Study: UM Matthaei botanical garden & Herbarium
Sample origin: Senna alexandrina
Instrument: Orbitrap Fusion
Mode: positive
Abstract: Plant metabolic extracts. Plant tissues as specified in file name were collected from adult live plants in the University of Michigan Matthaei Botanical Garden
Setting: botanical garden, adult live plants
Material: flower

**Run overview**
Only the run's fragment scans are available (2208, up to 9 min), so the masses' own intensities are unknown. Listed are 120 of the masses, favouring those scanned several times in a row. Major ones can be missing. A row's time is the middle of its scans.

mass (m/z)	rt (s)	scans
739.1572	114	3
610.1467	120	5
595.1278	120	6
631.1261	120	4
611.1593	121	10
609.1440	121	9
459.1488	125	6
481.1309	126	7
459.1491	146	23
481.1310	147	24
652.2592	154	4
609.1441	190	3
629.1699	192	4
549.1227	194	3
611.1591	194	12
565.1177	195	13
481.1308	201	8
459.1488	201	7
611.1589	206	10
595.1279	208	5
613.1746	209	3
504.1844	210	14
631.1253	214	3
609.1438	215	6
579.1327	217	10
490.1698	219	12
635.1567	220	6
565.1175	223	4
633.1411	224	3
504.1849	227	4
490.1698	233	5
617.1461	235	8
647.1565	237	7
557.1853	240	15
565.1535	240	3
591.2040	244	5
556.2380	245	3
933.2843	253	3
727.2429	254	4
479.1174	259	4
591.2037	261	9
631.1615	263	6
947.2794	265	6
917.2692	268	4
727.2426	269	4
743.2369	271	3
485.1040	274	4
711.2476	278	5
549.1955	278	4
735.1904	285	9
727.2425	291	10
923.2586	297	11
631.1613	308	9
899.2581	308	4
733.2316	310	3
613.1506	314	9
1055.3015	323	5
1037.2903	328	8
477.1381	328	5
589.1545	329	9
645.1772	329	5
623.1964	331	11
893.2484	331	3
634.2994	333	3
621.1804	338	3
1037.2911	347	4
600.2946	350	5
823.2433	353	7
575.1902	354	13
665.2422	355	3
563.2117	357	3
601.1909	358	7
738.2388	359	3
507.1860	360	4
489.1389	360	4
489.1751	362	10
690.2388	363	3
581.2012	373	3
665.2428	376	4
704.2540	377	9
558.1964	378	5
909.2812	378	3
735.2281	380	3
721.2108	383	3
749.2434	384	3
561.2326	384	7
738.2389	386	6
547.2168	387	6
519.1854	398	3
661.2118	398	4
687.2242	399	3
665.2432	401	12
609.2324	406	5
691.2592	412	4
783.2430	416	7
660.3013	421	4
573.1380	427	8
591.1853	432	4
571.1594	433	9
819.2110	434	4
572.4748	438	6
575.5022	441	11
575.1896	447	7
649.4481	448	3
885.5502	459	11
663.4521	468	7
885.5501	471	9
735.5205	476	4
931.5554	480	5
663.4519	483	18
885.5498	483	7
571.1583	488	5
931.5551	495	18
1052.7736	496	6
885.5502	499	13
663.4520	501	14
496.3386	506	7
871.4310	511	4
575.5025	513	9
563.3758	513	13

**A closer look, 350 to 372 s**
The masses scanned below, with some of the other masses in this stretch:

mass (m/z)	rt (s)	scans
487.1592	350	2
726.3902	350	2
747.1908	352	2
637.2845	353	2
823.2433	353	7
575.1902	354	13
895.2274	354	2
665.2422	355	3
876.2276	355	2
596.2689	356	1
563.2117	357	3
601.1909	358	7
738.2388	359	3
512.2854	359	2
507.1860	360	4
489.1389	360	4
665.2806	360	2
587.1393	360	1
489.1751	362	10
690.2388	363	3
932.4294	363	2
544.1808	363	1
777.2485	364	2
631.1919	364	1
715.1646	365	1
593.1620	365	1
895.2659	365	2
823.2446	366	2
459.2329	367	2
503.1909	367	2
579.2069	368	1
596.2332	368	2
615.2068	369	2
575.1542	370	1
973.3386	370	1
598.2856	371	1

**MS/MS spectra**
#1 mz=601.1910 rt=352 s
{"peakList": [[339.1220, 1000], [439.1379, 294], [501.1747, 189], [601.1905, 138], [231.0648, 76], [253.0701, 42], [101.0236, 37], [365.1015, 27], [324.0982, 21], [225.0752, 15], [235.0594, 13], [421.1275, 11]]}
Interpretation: Best formula C30H32O13 as [M+H]+; not identified further.
Assigned peaks: 601.1905 = C30H33O13+ (precursor); 501.1747 = C26H29O10+; 439.1379 = C24H23O8+; 339.1220 = C20H19O5+; 253.0701 = C12H13O6+; 231.0648 = C13H11O4+

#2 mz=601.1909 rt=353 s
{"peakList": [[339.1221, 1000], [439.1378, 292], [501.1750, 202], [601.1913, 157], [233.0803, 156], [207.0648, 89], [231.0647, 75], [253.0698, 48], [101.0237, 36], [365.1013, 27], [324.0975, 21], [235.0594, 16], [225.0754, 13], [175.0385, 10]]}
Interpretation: Formula only (level 4): C30H32O13, [M+H]+.
Assigned peaks: 601.1913 = C30H33O13+ (precursor); 501.1750 = C26H29O10+; 439.1378 = C24H23O8+; 339.1221 = C20H19O5+; 253.0698 = C12H13O6+; 233.0803 = C13H13O4+; 231.0647 = C13H11O4+; 207.0648 = C11H11O4+

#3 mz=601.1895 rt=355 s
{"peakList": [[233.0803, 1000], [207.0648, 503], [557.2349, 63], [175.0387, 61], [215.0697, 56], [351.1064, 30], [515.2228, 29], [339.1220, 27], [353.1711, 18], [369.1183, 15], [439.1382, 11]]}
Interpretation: Ranked ion formulas (unconfirmed): C28H34NaO13+, score 0.66; C25H38KO14+, score 0.20; C30H33O13+, score 0.12. If right, neutral C28H34O13, [M+Na]+. Assuming C28H34NaO13+: fragments: 233.0803 C13H13O4+, 215.0697 C13H11O3+, 207.0648 C11H11O4+, 175.0387 C10H7O3+.

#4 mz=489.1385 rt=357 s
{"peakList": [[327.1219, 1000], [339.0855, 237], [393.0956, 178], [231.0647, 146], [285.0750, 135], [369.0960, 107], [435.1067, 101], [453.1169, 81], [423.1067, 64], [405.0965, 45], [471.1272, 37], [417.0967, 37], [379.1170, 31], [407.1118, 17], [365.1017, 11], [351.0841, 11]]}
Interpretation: C24H25O11+; most likely C24H24O11 as [M+H]+. No structure assigned.
Assigned peaks: 453.1169 = C24H21O9+ (2 H2O lost); 435.1067 = C24H19O8+ (3 H2O lost); 423.1067 = C23H19O8+; 405.0965 = C23H17O7+; 393.0956 = C22H17O7+; 369.0960 = C20H17O7+; 339.0855 = C19H15O6+; 327.1219 = C19H19O5+; 285.0750 = C16H13O5+; 231.0647 = C13H11O4+

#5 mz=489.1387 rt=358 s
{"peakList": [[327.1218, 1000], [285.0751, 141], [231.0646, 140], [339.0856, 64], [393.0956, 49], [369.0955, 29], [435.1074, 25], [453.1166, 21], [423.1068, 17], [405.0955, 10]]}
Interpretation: C24H25O11+; most likely C24H24O11 as [M+H]+. No structure assigned.
Assigned peaks: 393.0956 = C22H17O7+; 339.0856 = C19H15O6+; 327.1218 = C19H19O5+; 285.0751 = C16H13O5+; 231.0646 = C13H11O4+

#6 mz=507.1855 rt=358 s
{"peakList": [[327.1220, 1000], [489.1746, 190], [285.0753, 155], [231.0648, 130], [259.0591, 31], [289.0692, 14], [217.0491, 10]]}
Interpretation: C25H31O11+; most likely C25H30O11 as [M+H]+. No structure assigned.
Assigned peaks: 489.1746 = C25H29O10+ (H2O lost); 327.1220 = C19H19O5+; 285.0753 = C16H13O5+; 231.0648 = C13H11O4+

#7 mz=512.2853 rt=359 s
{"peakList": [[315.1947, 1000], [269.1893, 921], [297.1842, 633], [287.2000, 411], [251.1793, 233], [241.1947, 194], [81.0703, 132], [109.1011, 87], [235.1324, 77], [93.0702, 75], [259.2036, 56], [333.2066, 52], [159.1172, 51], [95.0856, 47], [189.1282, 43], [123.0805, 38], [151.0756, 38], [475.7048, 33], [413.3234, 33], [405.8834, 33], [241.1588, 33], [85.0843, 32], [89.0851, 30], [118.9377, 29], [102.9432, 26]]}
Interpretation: C26H42NO9+; most likely C26H38O9 as [M+NH4]+. No structure assigned. Class: Prenol lipids.
Assigned peaks: 333.2066 = C20H29O4+; 315.1947 = C20H27O3+; 287.2000 = C19H27O2+; 269.1893 = C19H25O+; 251.1793 = C19H23+; 241.1947 = C18H25+; 235.1324 = C14H19O3+; 189.1282 = C13H17O+; 159.1172 = C12H15+; 109.1011 = C8H13+; 95.0856 = C7H11+; 93.0702 = C7H9+; 81.0703 = C6H9+

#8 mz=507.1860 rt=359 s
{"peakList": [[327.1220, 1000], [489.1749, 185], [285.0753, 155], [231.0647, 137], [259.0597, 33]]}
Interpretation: The ion is C25H31O11+.
Assigned peaks: 489.1749 = C25H29O10+ (H2O lost); 327.1220 = C19H19O5+; 285.0753 = C16H13O5+; 231.0647 = C13H11O4+

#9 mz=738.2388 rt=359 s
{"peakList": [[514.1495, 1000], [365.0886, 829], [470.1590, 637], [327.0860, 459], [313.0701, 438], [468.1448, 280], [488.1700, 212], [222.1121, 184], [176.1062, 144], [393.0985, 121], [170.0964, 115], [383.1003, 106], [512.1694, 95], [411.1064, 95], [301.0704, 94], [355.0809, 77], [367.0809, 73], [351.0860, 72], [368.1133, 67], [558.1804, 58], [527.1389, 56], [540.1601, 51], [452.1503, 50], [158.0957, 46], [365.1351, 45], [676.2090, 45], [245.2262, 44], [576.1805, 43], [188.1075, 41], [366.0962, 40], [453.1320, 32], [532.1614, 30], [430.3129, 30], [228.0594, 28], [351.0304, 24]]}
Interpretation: Small ions: 170.0964 C12H12N+. Ranked ion formulas (unconfirmed): C37H40NO15+, score 0.46.

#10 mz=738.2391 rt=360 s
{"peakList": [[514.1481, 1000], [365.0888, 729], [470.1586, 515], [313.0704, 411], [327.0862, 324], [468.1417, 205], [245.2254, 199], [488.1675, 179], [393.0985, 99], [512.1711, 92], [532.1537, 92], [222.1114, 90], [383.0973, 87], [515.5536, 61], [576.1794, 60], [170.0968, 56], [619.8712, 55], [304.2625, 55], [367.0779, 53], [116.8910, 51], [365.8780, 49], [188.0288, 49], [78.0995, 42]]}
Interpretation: Ion formula probably C37H40NO15+. This ion alone may not settle the call.
Assigned peaks: 512.1711 = C30H26NO7+; 488.1675 = C25H28O10+•; 470.1586 = C28H24NO6+; 468.1417 = C25H24O9+•; 393.0985 = C22H17O7+; 383.0973 = C17H19O10+; 365.0888 = C17H17O9+; 327.0862 = C18H15O6+; 313.0704 = C17H13O6+; 245.2254 = C18H29+; 170.0968 = C12H12N+

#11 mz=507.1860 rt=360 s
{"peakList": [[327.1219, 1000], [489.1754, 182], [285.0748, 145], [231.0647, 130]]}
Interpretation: C25H31O11+; most likely C25H30O11 as [M+H]+. No structure assigned.
Assigned peaks: 489.1754 = C25H29O10+ (H2O lost); 327.1219 = C19H19O5+; 285.0748 = C16H13O5+; 231.0647 = C13H11O4+

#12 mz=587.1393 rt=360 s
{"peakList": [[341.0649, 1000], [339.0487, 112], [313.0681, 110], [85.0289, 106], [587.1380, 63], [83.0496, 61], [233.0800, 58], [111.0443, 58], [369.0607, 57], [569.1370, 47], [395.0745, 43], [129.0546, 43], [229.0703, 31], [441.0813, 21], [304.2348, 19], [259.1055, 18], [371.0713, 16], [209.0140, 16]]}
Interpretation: Ion formula probably C28H27O14+.
Assigned peaks: 587.1380 = C28H27O14+ (precursor); 395.0745 = C21H15O8+; 369.0607 = C19H13O8+; 341.0649 = C18H13O7+; 339.0487 = C18H11O7+; 233.0800 = C13H13O4+; 129.0546 = C6H9O3+; 111.0443 = C6H7O2+; 85.0289 = C4H5O2+; 83.0496 = C5H7O+

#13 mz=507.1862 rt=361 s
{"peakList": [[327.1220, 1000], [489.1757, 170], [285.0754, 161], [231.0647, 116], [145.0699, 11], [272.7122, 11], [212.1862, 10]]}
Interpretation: The ion is C25H31O11+.
Assigned peaks: 489.1757 = C25H29O10+ (H2O lost); 327.1220 = C19H19O5+; 285.0754 = C16H13O5+; 231.0647 = C13H11O4+

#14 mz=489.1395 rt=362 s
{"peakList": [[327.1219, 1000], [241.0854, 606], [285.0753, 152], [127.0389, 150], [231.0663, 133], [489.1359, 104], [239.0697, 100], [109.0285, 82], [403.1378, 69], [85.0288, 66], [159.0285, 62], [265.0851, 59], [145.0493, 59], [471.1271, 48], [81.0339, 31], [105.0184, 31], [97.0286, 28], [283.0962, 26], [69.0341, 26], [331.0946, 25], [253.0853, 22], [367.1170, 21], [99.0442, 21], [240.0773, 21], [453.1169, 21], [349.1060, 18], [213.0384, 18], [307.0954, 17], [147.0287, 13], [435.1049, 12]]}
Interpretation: C24H25O11+; most likely C24H24O11 as [M+H]+. No structure assigned.
Assigned peaks: 489.1359 = C24H25O11+ (precursor); 471.1271 = C24H23O10+ (H2O lost); 403.1378 = C21H23O8+ (C3H2O3 lost); 327.1219 = C19H19O5+; 285.0753 = C16H13O5+; 265.0851 = C17H13O3+; 241.0854 = C15H13O3+; 239.0697 = C15H11O3+; 231.0663 = C13H11O4+; 159.0285 = C6H7O5+; 145.0493 = C6H9O4+; 127.0389 = C6H7O3+; 109.0285 = C6H5O2+; 85.0288 = C4H5O2+

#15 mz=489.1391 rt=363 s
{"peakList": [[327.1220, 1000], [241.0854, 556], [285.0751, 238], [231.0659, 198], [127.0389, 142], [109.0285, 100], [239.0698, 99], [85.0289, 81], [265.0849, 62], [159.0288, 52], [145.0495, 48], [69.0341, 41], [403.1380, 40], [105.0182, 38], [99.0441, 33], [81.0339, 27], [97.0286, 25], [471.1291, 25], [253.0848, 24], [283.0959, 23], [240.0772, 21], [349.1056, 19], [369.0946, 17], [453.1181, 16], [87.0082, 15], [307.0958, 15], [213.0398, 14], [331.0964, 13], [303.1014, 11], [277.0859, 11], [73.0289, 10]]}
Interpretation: C24H25O11+; most likely C24H24O11 as [M+H]+. No structure assigned.
Assigned peaks: 403.1380 = C21H23O8+ (C3H2O3 lost); 327.1220 = C19H19O5+; 285.0751 = C16H13O5+; 265.0849 = C17H13O3+; 241.0854 = C15H13O3+; 239.0698 = C15H11O3+; 231.0659 = C13H11O4+; 159.0288 = C6H7O5+; 145.0495 = C6H9O4+; 127.0389 = C6H7O3+; 109.0285 = C6H5O2+; 85.0289 = C4H5O2+; 69.0341 = C4H5O+

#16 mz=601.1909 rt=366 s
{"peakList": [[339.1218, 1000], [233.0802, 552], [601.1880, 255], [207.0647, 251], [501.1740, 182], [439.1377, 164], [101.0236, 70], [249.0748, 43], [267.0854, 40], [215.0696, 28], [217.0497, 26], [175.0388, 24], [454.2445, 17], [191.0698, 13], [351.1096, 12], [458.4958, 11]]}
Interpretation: C28H34NaO13+; most likely C28H34O13 as [M+Na]+. No structure assigned. This ion alone may not settle the call.
Assigned peaks: 601.1880 = C28H34NaO13+ (precursor); 439.1377 = C22H24NaO8+; 233.0802 = C13H13O4+; 207.0647 = C11H11O4+; 101.0236 = C4H5O3+

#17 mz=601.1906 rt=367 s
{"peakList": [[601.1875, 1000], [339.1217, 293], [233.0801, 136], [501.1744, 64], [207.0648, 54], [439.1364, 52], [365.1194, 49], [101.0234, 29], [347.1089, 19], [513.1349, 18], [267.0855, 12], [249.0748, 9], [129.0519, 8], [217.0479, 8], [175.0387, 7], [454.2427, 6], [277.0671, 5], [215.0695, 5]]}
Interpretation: C28H34NaO13+; most likely C28H34O13 as [M+Na]+. No structure assigned. This ion alone may not settle the call.
Assigned peaks: 601.1875 = C28H34NaO13+ (precursor); 513.1349 = C24H26NaO11+ (C4H8O2 lost); 439.1364 = C22H24NaO8+; 347.1089 = C16H20NaO7+; 233.0801 = C13H13O4+; 207.0648 = C11H11O4+; 101.0234 = C4H5O3+

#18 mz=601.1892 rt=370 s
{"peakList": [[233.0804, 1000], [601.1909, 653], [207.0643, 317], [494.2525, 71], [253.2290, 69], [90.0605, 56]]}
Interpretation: C28H34NaO13+; most likely C28H34O13 as [M+Na]+. No structure assigned. This ion alone may not settle the call.
Assigned peaks: 601.1909 = C28H34NaO13+ (precursor); 233.0804 = C13H13O4+; 207.0643 = C11H11O4+

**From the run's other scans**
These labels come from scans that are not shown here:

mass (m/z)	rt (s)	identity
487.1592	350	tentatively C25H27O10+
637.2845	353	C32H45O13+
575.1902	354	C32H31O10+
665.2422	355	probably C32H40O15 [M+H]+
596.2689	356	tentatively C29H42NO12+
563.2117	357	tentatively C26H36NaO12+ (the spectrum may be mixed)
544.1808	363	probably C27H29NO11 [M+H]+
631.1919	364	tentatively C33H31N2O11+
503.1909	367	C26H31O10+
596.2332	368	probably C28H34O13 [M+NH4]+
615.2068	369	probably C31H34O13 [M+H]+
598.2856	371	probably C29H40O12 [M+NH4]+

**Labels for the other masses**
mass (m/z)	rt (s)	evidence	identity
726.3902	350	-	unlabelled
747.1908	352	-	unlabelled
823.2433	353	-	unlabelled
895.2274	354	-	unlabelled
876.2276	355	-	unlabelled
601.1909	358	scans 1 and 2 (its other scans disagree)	probably C30H32O13 [M+H]+
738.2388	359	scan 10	tentatively C37H40NO15+
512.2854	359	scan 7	probably C26H38O9 [M+NH4]+
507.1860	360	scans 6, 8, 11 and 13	probably C25H30O11 [M+H]+
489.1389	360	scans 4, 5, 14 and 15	probably C24H24O11 [M+H]+
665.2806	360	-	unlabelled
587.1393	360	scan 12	tentatively C28H27O14+
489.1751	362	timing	probably [M+H-H2O]+ of the molecule that gives 507.1860 (C25H30O11)
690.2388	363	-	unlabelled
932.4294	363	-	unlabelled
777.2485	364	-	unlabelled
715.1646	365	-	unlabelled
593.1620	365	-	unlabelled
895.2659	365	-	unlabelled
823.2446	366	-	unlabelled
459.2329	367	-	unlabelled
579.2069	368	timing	probably [M+H]+ of the molecule that gives 596.2332 (C28H34O13)
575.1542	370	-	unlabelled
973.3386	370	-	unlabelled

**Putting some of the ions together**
- At 360 s, 2 masses probably come from one molecule, C25H30O11: 507.1860 [M+H]+ and 489.1751 [M+H-H2O]+.
- At 368 s, 2 masses probably come from one molecule, C28H34O13: 596.2332 [M+NH4]+ and 579.2069 [M+H]+.